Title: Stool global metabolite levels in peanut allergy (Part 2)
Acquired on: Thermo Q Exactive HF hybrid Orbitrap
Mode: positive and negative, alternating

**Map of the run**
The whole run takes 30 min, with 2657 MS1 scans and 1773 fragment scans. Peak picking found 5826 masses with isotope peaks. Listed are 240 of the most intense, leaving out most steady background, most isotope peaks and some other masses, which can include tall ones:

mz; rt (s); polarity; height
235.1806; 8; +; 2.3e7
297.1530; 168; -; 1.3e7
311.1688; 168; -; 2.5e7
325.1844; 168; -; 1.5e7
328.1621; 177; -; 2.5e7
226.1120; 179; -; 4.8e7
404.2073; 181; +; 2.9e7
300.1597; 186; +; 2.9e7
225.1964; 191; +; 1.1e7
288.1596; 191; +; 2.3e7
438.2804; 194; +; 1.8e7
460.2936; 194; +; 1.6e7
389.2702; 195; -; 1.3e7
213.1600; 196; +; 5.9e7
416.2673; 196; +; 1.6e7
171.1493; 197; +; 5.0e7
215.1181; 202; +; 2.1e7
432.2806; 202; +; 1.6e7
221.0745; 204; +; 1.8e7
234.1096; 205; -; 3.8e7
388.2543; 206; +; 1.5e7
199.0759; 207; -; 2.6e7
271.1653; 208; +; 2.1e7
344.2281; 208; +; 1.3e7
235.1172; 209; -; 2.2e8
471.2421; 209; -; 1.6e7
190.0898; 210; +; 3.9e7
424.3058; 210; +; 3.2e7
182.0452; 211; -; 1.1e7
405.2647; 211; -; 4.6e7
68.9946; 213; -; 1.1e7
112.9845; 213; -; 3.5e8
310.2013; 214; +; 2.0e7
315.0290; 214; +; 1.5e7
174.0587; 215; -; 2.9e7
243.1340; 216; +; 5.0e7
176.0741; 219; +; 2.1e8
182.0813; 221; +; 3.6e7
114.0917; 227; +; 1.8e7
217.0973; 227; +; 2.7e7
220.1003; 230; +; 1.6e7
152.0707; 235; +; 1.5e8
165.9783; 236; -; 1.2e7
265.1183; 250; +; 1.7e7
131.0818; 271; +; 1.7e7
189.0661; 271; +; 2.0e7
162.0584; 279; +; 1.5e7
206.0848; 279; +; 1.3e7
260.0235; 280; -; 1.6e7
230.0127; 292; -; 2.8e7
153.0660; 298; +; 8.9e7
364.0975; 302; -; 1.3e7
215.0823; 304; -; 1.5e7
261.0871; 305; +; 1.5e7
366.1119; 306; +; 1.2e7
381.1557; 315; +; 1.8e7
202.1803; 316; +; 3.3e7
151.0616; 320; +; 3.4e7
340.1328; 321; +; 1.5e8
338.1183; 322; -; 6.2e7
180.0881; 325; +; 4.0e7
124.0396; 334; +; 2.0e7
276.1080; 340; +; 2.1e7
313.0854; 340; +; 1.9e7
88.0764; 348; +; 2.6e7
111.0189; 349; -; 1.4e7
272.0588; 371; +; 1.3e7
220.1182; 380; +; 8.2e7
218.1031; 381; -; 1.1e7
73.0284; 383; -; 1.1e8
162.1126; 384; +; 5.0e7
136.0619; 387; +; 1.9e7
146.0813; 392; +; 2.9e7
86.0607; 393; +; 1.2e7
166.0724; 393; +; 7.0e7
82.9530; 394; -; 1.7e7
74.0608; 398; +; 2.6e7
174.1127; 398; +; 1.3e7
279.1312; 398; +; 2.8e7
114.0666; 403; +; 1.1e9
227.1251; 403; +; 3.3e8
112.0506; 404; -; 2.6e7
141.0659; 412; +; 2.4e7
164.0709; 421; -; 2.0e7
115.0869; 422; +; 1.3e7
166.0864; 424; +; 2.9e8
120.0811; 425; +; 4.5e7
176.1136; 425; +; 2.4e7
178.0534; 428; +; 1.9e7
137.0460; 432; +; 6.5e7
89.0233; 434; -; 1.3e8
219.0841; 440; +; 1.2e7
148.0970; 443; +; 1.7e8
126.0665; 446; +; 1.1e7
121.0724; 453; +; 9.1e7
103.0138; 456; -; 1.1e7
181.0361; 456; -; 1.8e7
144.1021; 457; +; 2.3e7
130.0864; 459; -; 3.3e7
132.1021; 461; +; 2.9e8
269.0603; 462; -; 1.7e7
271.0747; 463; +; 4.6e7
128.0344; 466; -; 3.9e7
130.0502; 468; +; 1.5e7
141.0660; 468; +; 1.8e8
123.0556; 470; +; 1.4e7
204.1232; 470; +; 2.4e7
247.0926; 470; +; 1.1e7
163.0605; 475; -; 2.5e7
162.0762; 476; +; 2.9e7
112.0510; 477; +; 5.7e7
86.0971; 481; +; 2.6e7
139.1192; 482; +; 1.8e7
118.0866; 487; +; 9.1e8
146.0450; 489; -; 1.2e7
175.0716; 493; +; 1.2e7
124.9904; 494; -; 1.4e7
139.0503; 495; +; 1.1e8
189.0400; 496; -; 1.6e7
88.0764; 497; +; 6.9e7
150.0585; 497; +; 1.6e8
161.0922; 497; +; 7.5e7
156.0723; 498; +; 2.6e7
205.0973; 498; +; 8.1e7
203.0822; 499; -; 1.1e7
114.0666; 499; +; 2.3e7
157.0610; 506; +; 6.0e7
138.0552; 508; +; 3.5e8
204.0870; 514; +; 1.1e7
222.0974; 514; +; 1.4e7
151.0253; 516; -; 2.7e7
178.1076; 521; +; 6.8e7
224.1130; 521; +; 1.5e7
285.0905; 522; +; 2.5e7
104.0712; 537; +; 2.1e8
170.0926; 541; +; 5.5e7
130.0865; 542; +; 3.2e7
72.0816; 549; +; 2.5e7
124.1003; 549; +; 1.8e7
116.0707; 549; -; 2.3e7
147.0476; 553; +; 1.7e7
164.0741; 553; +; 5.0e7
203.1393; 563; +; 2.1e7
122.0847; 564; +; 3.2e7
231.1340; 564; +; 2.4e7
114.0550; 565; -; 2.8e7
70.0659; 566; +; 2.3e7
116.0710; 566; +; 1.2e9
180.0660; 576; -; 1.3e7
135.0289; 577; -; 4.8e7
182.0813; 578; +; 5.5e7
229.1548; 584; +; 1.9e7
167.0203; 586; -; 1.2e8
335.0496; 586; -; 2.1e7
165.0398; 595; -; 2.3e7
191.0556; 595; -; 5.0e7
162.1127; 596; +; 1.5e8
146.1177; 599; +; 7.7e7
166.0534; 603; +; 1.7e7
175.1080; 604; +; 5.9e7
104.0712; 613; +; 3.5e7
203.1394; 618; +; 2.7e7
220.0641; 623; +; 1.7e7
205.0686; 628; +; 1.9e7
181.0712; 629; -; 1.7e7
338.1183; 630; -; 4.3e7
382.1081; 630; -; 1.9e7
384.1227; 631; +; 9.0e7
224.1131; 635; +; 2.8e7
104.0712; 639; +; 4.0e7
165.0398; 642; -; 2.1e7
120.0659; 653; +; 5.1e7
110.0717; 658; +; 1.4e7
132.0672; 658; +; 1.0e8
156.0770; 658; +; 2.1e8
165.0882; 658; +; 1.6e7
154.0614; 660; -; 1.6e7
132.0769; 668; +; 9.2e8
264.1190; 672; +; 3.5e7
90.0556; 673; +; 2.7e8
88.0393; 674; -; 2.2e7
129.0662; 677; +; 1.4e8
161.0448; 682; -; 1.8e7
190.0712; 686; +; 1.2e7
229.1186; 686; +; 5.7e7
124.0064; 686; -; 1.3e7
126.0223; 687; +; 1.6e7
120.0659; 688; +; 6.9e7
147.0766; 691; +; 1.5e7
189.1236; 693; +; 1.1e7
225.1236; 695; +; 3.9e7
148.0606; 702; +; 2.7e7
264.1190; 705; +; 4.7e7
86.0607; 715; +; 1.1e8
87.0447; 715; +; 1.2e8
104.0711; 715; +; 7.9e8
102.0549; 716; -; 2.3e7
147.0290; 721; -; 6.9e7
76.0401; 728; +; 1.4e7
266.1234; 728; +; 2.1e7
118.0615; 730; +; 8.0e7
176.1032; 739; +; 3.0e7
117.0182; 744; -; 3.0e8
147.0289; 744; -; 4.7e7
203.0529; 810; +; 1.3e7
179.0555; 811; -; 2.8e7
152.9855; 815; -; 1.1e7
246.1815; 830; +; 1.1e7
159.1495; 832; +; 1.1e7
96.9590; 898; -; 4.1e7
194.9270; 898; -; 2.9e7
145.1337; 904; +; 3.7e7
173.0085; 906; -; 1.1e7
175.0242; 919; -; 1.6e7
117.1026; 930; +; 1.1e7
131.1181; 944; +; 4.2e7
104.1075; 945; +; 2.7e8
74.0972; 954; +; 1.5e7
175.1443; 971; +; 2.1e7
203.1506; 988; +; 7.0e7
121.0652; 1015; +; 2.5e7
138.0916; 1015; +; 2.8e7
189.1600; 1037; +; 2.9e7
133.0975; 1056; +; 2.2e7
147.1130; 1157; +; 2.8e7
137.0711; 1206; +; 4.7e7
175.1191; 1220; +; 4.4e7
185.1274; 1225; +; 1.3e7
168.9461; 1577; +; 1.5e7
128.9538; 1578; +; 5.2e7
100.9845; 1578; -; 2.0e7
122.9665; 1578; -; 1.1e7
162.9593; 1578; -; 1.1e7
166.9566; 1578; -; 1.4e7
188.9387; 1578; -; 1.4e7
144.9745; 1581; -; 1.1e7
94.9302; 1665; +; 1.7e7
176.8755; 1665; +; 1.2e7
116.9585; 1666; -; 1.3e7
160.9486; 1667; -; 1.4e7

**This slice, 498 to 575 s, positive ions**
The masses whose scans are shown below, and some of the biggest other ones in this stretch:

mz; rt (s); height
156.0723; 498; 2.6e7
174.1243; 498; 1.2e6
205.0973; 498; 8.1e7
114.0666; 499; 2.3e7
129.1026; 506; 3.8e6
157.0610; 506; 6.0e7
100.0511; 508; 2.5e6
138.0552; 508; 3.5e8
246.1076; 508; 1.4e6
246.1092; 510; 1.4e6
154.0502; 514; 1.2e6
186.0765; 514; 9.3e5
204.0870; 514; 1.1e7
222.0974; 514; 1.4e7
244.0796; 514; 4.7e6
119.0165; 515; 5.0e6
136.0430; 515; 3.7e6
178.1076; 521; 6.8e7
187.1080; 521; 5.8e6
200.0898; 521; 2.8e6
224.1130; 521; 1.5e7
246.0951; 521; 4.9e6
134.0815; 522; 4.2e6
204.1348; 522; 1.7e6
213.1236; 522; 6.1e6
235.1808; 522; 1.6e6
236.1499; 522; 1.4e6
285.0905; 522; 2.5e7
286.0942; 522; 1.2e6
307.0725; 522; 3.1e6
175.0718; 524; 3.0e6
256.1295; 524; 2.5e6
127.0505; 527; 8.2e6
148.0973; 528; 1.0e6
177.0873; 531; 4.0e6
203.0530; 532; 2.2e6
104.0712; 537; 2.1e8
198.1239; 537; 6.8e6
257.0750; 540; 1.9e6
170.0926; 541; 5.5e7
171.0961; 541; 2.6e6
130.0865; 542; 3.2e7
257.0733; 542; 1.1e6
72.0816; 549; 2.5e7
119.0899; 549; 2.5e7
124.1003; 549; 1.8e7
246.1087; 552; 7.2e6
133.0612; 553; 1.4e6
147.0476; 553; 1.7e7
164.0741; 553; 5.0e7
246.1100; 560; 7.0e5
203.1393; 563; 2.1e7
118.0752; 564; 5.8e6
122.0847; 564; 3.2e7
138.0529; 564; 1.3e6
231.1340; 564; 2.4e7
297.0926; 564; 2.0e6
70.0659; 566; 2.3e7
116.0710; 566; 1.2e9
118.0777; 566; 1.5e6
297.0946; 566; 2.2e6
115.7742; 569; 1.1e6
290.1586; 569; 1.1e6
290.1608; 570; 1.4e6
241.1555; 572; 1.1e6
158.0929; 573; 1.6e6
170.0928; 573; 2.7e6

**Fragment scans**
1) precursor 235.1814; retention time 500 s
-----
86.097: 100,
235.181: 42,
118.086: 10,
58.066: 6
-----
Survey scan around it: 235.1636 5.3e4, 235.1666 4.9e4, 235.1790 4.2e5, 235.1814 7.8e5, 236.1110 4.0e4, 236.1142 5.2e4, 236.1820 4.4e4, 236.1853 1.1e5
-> Likely formula C14H22N2O ([M+H]+, ion C14H23N2O+). (p = 0.99).
Annotated peaks:
  58.066 C3H8N+
  86.097 C5H12N+
  235.181 C14H23N2O+ precursor

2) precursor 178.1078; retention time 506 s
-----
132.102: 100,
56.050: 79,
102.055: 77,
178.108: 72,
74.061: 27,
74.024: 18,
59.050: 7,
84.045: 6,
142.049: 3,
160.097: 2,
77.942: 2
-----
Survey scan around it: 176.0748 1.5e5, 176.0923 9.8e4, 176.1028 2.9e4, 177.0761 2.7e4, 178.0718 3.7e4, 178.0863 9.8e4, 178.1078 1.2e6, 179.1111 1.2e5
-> Likely formula C7H15NO4 ([M+H]+, ion C7H16NO4+). (p = 0.99). Likely class: Carboxylic acids and derivatives.
Annotated peaks:
  56.050 C3H6N+
  59.050 C3H7O+
  74.024 C2H4NO2+
  74.061 C3H8NO+
  84.045 C4H6NO+
  102.055 C4H8NO2+
  132.102 C6H14NO2+
  178.108 C7H16NO4+ precursor
Ranked candidates for C7H15NO4 [M+H]+:
  2-amino-4-(2-methoxyethoxy)butanoic acid, COCCOCCC(N)C(=O)O: 0.41
  something else: 0.59

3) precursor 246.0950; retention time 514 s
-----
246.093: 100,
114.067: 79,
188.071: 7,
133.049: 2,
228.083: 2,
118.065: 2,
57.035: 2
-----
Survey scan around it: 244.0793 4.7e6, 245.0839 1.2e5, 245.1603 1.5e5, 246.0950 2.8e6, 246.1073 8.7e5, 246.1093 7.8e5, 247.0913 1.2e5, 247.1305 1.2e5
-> Composition C8H17NNaO6+; not identified further. This ion alone may not settle the call.

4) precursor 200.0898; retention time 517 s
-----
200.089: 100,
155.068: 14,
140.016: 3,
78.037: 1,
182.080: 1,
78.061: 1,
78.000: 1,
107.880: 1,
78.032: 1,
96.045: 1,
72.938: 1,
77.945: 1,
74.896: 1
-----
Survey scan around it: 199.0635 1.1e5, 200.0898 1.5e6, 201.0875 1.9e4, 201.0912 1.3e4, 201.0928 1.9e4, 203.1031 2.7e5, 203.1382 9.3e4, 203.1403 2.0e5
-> Elutes with scan 2, and the two masses fit one molecule, C7H15NO4, as [M+H]+ there and [M+Na]+ here. So this ion is probably C7H15NNaO4+.
Annotated peaks:
  78.032 C3H5NNa+
  96.045 C5H6NO+
  155.068 C6H12NaO3+
  182.080 C7H13NNaO3+
  200.089 C7H15NNaO4+ precursor

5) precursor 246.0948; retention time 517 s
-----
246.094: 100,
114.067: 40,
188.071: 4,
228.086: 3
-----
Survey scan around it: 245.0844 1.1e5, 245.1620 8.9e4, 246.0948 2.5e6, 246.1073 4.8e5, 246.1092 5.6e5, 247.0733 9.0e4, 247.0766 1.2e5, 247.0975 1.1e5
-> Composition C8H17NNaO6+; not identified further. This ion alone may not settle the call.

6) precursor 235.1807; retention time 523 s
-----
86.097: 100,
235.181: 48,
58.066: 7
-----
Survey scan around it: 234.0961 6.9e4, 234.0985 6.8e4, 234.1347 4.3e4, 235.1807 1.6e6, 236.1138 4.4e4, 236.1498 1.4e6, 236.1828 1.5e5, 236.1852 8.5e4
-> Likely formula C14H22N2O ([M+H]+, ion C14H23N2O+). (p = 0.99).
Annotated peaks:
  58.066 C3H8N+
  86.097 C5H12N+
  235.181 C14H23N2O+ precursor

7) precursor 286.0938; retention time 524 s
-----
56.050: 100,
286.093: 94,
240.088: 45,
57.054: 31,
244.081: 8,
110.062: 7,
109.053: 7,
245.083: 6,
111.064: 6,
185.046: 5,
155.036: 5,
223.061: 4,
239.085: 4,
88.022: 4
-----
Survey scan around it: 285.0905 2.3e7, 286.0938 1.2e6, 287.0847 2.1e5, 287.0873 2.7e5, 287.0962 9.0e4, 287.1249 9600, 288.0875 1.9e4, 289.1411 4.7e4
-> Neutral losses: CH2O2 to 240.088. Fragments with one fitting formula: 56.050 C3H6N+. No confident formula. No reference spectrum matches.

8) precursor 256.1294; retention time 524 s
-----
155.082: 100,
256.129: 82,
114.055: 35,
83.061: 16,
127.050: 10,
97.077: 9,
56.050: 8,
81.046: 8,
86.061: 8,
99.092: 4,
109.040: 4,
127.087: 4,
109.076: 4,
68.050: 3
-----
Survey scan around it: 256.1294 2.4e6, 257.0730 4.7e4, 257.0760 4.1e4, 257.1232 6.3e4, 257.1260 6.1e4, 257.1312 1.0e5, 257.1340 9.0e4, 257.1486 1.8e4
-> Likely formula C11H17N3O4 ([M+H]+, ion C11H18N3O4+). (p = 0.82). Likely class: Carboxylic acids and derivatives.
Annotated peaks:
  56.050 C3H6N+
  81.046 C4H5N2+
  83.061 C4H7N2+
  86.061 C4H8NO+
  97.077 C5H9N2+
  99.092 C5H11N2+
  109.040 C5H5N2O+
  114.055 C5H8NO2+
  127.050 C5H7N2O2+
  155.082 C7H11N2O2+
  256.129 C11H18N3O4+ precursor

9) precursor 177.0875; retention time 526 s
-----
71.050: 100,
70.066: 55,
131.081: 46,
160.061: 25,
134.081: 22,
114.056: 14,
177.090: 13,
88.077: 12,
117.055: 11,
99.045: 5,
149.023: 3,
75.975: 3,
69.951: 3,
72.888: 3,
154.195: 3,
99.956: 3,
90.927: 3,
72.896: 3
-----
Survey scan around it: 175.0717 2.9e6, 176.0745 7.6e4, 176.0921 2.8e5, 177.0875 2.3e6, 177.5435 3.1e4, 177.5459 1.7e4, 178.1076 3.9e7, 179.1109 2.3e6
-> Likely formula C6H12N2O4 ([M+H]+, ion C6H13N2O4+). (p = 0.87).
Annotated peaks:
  70.066 C4H8N+
  71.050 C4H7O+
  88.077 C4H10NO+
  99.045 C5H7O2+
  114.056 C5H8NO2+
  117.055 C5H9O3+
  131.081 C5H11N2O2+
  134.081 C5H12NO3+
  160.061 C6H10NO4+
Ranked candidates for C6H12N2O4 [M+H]+:
  NC(=O)OCCCC(N)C(=O)O (in silico): 0.14
  5-(carbamoylamino)-2-hydroxypentanoic acid, NC(=O)NCCCC(O)C(=O)O (in silico): 0.09
  something else: 0.77

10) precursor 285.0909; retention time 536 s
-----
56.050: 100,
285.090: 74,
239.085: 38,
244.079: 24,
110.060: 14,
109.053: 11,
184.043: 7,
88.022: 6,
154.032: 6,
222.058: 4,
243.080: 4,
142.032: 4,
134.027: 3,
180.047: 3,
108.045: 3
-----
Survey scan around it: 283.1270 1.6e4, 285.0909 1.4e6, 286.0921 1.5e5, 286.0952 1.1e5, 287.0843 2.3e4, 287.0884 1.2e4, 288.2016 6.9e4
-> Neutral losses: CH2O2 to 239.085. Candidate ion formulas, none certain: C12H17N2O4S+, score 0.80. The first would be C12H16N2O4S as [M+H]+. If C12H17N2O4S+: fragments: 243.080 C10H15N2O3S+, 239.085 C11H15N2O2S+, 222.058 C11H12NO2S+, 184.043 C8H10NO2S+, 154.032 C7H8NOS+, 110.060 C6H8NO+, 88.022 C3H6NS+, 56.050 C3H6N+. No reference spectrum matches.

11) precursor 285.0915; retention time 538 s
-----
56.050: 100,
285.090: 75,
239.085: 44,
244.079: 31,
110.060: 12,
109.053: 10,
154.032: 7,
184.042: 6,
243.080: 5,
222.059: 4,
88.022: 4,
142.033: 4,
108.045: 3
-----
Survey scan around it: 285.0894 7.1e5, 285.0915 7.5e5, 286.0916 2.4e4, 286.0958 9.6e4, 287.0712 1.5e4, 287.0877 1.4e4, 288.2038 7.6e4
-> Neutral losses: CH2O2 to 239.085. Fragments with one fitting formula: 56.050 C3H6N+. No confident formula. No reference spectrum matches.

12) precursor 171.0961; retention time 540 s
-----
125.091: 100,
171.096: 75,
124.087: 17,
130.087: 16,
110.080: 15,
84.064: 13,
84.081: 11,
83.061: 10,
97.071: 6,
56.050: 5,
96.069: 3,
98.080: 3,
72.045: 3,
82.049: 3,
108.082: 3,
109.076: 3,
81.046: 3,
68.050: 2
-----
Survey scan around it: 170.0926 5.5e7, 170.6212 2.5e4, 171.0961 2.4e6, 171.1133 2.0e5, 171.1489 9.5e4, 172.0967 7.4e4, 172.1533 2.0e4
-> Composition C7H12N3O2+; not identified further. The selected precursor is its M+1 isotope peak.

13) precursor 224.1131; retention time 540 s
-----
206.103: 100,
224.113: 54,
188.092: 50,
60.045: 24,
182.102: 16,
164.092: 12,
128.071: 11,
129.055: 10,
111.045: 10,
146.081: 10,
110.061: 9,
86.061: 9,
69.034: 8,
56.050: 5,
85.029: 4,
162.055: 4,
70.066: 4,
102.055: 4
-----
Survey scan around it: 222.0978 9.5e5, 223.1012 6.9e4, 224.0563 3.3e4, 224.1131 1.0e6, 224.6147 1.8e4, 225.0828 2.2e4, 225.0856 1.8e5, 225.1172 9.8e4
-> Likely formula C8H17NO6 ([M+H]+, ion C8H18NO6+). (p = 0.98). Likely class: Organooxygen compounds.
Annotated peaks:
  56.050 C3H6N+
  60.045 C2H6NO+
  69.034 C4H5O+
  85.029 C4H5O2+
  86.061 C4H8NO+
  110.061 C6H8NO+
  111.045 C6H7O2+
  128.071 C6H10NO2+
  129.055 C6H9O3+
  146.081 C6H12NO3+
  164.092 C6H14NO4+
  182.102 C6H16NO5+
  188.092 C8H14NO4+
  206.103 C8H16NO5+
  224.113 C8H18NO6+ precursor
Ranked candidates for C8H17NO6 [M+H]+:
  N-(1,3,4,5,6-pentahydroxyhexan-2-yl)acetamide, CC(=O)NC(CO)C(O)C(O)C(O)CO: 0.45
  N-[(2S,3R,4R,5R)-2,3,4,5,6-pentahydroxyhexyl]acetamide, CC(=O)NCC(O)C(O)C(O)C(O)CO: 0.10
  CC(=O)NC(CO)C(O)C(CO)OCO: 0.04
  something else: 0.41

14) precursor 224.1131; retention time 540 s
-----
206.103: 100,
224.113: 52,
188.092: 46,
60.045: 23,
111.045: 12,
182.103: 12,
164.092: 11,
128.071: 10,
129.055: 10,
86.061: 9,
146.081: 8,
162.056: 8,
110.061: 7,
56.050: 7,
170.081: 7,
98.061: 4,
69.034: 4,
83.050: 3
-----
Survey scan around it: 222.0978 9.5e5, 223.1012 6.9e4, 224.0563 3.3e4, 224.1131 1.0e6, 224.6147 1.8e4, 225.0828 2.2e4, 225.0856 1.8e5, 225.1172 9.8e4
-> Likely formula C8H17NO6 ([M+H]+, ion C8H18NO6+). (p = 0.97). Likely class: Organooxygen compounds.
Annotated peaks:
  56.050 C3H6N+
  60.045 C2H6NO+
  86.061 C4H8NO+
  110.061 C6H8NO+
  111.045 C6H7O2+
  128.071 C6H10NO2+
  129.055 C6H9O3+
  146.081 C6H12NO3+
  164.092 C6H14NO4+
  170.081 C8H12NO3+
  182.103 C6H16NO5+
  188.092 C8H14NO4+
  206.103 C8H16NO5+
  224.113 C8H18NO6+ precursor
Ranked candidates for C8H17NO6 [M+H]+:
  N-(1,3,4,5,6-pentahydroxyhexan-2-yl)acetamide, CC(=O)NC(CO)C(O)C(O)C(O)CO: 0.45
  N-[(2S,3R,4R,5R)-2,3,4,5,6-pentahydroxyhexyl]acetamide, CC(=O)NCC(O)C(O)C(O)C(O)CO: 0.10
  CC(=O)NC(CO)C(O)C(CO)OCO: 0.04
  something else: 0.41

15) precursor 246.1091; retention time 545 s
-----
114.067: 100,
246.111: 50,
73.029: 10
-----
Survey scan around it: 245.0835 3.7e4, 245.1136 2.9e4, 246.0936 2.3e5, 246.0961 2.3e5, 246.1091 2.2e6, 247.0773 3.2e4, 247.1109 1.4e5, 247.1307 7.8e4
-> Tentative composition C9H16N3O5+. (p = 0.84).
Annotated peaks:
  73.029 C3H5O2+
  114.067 C4H8N3O+
  246.111 C9H16N3O5+ precursor

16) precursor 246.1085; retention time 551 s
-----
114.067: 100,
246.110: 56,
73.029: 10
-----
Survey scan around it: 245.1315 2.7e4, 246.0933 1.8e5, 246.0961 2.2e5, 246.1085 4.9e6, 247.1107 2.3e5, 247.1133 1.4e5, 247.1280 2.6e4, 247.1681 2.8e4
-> Tentative composition C9H16N3O5+. (p = 0.84).
Annotated peaks:
  73.029 C3H5O2+
  114.067 C4H8N3O+
  246.110 C9H16N3O5+ precursor

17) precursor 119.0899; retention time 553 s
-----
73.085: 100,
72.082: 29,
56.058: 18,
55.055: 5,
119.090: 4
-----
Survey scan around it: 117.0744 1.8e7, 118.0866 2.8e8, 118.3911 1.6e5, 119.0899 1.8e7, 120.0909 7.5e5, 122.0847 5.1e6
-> Composition C5H12NO2+; not identified further. The selected precursor is its M+1 isotope peak.

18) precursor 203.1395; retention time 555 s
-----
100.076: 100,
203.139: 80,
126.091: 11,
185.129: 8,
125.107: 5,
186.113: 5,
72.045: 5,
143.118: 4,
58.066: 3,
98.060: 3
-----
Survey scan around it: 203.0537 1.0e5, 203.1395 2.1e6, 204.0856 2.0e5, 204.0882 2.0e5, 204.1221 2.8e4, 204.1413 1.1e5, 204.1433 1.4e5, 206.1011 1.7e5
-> Tentatively N-Acetylisoputreanine, CC(=O)NCCCNCCCC(=O)O (C9H18N2O3, [M+H]+). (p = 0.68). Likely class: Carboxylic acids and derivatives.
Annotated peaks:
  72.045 C3H6NO+
  100.076 C5H10NO+
  125.107 C7H13N2+
  126.091 C7H12NO+
  185.129 C9H17N2O2+
  186.113 C9H16NO3+
  203.139 C9H19N2O3+ precursor
Ranked candidates for C9H18N2O3 [M+H]+:
  N-Acetylisoputreanine, CC(=O)NCCCNCCCC(=O)O: 0.68
  something else: 0.32

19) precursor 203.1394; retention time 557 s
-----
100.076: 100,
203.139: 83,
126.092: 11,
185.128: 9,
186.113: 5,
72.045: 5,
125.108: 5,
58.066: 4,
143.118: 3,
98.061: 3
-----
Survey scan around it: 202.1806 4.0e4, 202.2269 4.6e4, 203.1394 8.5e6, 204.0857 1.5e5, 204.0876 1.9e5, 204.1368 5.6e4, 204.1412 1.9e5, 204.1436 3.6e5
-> Tentatively N-Acetylisoputreanine, CC(=O)NCCCNCCCC(=O)O (C9H18N2O3, [M+H]+). (p = 0.68). Likely class: Carboxylic acids and derivatives.
Annotated peaks:
  72.045 C3H6NO+
  100.076 C5H10NO+
  125.108 C7H13N2+
  126.092 C7H12NO+
  185.128 C9H17N2O2+
  186.113 C9H16NO3+
  203.139 C9H19N2O3+ precursor
Ranked candidates for C9H18N2O3 [M+H]+:
  N-Acetylisoputreanine, CC(=O)NCCCNCCCC(=O)O: 0.68
  something else: 0.32

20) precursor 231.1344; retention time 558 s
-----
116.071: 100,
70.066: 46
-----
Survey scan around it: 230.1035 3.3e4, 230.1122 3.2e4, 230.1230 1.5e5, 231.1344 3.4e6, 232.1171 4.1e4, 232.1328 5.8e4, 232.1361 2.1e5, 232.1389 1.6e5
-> Composition C10H19N2O4+; not identified further. (p = 1.00). Likely class: Carboxylic acids and derivatives.
Annotated peaks:
  70.066 C4H8N+
  116.071 C5H10NO2+

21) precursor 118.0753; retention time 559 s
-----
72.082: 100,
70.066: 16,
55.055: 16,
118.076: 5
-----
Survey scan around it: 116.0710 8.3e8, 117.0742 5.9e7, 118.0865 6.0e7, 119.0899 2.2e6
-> Fragments with one fitting formula: 72.082 C4H10N+, 70.066 C4H8N+, 55.055 C4H7+. Possible markers: 70.066 (proline immonium). No confident formula. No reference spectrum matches. The spectrum may be mixed.

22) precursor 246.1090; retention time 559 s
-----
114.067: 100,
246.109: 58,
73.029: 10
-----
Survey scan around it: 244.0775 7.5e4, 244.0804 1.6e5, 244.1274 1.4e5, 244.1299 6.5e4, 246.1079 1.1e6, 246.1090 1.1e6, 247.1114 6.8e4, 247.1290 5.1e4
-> Composition C9H16N3O5+; not identified further. (p = 0.98).
Annotated peaks:
  73.029 C3H5O2+
  114.067 C4H8N3O+
  246.109 C9H16N3O5+ precursor

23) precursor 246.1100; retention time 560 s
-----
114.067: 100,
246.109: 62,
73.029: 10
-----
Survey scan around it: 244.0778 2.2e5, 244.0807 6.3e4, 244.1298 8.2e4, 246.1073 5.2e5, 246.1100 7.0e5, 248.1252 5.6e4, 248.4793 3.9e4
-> Composition C9H16N3O5+; not identified further. (p = 0.98).
Annotated peaks:
  73.029 C3H5O2+
  114.067 C4H8N3O+
  246.109 C9H16N3O5+ precursor

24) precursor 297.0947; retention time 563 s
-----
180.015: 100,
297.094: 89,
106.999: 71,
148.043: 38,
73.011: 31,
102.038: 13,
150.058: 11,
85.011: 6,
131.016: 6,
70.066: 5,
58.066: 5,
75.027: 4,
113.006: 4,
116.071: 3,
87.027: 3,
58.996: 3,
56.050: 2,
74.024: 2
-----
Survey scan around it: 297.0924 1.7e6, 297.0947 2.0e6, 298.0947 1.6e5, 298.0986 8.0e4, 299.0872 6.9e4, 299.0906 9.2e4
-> Formula C10H20N2O4S2, ion [M+H]+. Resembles Penicillamine disulfide (CC(C)(SSC(C)(C)C(N)C(=O)O)C(N)C(=O)O) but not peak for peak; possibly an isomer. (Organic acids and derivatives > Carboxylic acids and derivatives).
Annotated peaks:
  102.038 C4H8NS+
  106.999 C3H7S2+
  113.006 C5H5OS+
  116.071 C5H10NO2+
  131.016 C5H7O2S+
  148.043 C5H10NO2S+
  150.058 C5H12NO2S+
  180.015 C5H10NO2S2+
  297.094 C10H21N2O4S2+ precursor

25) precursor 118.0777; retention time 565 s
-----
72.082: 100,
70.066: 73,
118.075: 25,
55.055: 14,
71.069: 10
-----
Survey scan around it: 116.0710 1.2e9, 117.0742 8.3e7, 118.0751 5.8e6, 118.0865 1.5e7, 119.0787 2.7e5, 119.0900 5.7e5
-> Fragments with one fitting formula: 55.055 C4H7+. No confident formula. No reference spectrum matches. The spectrum may be mixed.

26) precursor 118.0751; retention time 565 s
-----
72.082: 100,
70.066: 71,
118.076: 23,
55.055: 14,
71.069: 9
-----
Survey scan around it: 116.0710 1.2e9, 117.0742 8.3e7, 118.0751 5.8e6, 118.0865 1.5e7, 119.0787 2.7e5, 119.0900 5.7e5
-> Fragments with one fitting formula: 72.082 C4H10N+, 70.066 C4H8N+, 55.055 C4H7+. Possible markers: 70.066 (proline immonium). No confident formula. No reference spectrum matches. The spectrum may be mixed.

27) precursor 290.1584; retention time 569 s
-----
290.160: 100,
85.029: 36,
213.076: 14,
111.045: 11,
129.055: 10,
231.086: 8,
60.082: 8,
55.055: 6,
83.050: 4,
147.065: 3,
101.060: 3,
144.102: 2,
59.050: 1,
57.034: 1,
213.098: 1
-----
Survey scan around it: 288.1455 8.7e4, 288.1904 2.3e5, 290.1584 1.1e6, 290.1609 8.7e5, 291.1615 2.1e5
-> C13H23NO6, seen as [M+H]+: CAR 6:1;O2. Only the carbons, unsaturation and extra oxygens of the chain are known. Belongs to acylcarnitine.
Annotated peaks:
  55.055 C4H7+
  57.034 C3H5O+
  60.082 C3H10N+
  83.050 C5H7O+
  85.029 C4H5O2+
  101.060 C5H9O2+
  111.045 C6H7O2+
  129.055 C6H9O3+
  144.102 C7H14NO2+
  213.076 C10H13O5+
  231.086 C10H15O6+
  290.160 C13H24NO6+ precursor

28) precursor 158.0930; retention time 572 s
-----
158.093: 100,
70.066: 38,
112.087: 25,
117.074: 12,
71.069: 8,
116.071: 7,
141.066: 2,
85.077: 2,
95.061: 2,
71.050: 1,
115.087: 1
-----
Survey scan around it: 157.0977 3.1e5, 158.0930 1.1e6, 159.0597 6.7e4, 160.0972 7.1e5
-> Likely formula C6H11N3O2 ([M+H]+, ion C6H12N3O2+). (p = 0.95). Likely class: Carboxylic acids and derivatives.
Annotated peaks:
  70.066 C4H8N+
  85.077 C4H9N2+
  95.061 C5H7N2+
  112.087 C5H10N3+
  116.071 C5H10NO2+
  141.066 C6H9N2O2+
  158.093 C6H12N3O2+ precursor
Ranked candidates for C6H11N3O2 [M+H]+:
  2-amino-5-(cyanoamino)pentanoic acid, N#CNCCCC(N)C(=O)O: 0.30
  NC1=NCCCC(C(=O)O)N1: 0.23
  2-amino-2-(propyliminomethylimino)acetic acid, CCCN=CN=C(N)C(=O)O: 0.04
  something else: 0.43

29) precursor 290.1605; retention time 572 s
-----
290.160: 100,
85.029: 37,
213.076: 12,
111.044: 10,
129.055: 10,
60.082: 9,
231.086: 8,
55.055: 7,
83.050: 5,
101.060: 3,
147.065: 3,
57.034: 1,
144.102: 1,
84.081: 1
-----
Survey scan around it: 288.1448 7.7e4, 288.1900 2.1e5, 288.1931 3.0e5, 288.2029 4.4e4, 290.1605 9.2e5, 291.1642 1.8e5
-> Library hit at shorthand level: CAR 6:1;O2 | C13H23NO6 | [M+H]+. The places of the oxygens and of any double bond are not determined. (acylcarnitine).
Annotated peaks:
  55.055 C4H7+
  57.034 C3H5O+
  60.082 C3H10N+
  83.050 C5H7O+
  85.029 C4H5O2+
  101.060 C5H9O2+
  111.044 C6H7O2+
  129.055 C6H9O3+
  144.102 C7H14NO2+
  213.076 C10H13O5+
  231.086 C10H15O6+
  290.160 C13H24NO6+ precursor

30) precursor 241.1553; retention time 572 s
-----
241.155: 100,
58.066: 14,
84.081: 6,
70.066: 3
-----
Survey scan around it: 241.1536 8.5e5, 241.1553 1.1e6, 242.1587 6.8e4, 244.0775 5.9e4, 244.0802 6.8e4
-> Tentative composition C12H21N2O3+. (p = 0.53).
Annotated peaks:
  58.066 C3H8N+
  70.066 C4H8N+
  84.081 C5H10N+
  241.155 C12H21N2O3+ precursor

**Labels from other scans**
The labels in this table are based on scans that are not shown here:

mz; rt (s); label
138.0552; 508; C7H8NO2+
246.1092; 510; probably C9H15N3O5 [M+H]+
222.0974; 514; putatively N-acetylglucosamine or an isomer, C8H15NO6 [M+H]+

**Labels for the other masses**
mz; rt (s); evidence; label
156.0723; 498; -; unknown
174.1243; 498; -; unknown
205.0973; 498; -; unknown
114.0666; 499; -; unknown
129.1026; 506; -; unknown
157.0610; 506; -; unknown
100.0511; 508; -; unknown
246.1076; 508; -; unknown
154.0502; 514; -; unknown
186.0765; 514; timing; probably [M+H-2H2O]+ of the molecule that gives 222.0974 (putatively N-acetylglucosamine or an isomer)
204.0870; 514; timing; probably [M+H-H2O]+ of the molecule that gives 222.0974 (putatively N-acetylglucosamine or an isomer)
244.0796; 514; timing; probably [M+Na]+ of the molecule that gives 222.0974 (putatively N-acetylglucosamine or an isomer)
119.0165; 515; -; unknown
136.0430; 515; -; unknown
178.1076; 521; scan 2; probably C7H15NO4 [M+H]+
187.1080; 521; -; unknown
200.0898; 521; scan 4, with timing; probably [M+Na]+ of the molecule that gives 178.1076 (C7H15NO4)
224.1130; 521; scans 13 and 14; probably C8H17NO6 [M+H]+
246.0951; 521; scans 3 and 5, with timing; probably [M+Na]+ of the molecule that gives 224.1130 (C8H17NO6)
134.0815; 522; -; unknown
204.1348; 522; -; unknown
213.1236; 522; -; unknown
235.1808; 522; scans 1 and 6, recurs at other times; probably C14H22N2O [M+H]+ (perhaps background, or a peak's tail)
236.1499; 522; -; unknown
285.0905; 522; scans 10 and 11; unknown
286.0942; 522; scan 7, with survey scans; probably an isotope peak of 285.0905
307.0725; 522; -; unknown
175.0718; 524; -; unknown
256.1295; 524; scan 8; probably C11H17N3O4 [M+H]+
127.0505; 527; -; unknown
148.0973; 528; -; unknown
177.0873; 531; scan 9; probably C6H12N2O4 [M+H]+
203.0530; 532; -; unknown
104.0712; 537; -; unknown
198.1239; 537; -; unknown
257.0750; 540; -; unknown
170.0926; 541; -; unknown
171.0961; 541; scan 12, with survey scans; probably an isotope peak of 170.0926
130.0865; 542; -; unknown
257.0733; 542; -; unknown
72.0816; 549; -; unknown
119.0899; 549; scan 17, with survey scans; probably an isotope peak of 118.0866
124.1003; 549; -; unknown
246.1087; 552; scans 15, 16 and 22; tentatively C9H16N3O5+
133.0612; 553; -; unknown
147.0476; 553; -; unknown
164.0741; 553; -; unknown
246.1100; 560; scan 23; C9H16N3O5+
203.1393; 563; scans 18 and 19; tentatively N-Acetylisoputreanine, C9H18N2O3 [M+H]+
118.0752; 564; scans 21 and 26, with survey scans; probably an isotope peak of 116.0710
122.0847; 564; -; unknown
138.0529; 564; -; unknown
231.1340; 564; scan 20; C10H19N2O4+
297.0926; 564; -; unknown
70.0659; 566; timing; probably an in-source fragment of the molecule that gives 231.1340 (C10H19N2O4+)
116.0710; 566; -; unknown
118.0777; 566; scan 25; unknown
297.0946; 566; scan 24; tentatively Penicillamine disulfide or an isomer, C10H20N2O4S2 [M+H]+
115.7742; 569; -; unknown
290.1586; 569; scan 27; putatively CAR 6:1;O2, C13H23NO6 [M+H]+
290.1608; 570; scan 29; putatively CAR 6:1;O2, C13H23NO6 [M+H]+
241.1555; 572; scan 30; tentatively C12H21N2O3+
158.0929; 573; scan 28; probably C6H11N3O2 [M+H]+
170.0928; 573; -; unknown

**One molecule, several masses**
- At 514 s, 4 masses probably come from one molecule, putatively N-acetylglucosamine or an isomer (C8H15NO6): 222.0974 [M+H]+, 244.0796 [M+Na]+, 204.0870 [M+H-H2O]+ and 186.0765 [M+H-2H2O]+.
- At 521 s, 2 masses probably come from one molecule, C7H15NO4: 178.1076 [M+H]+ and 200.0898 [M+Na]+.
- At 521 s, 2 masses probably come from one molecule, C8H17NO6: 224.1130 [M+H]+ and 246.0951 [M+Na]+.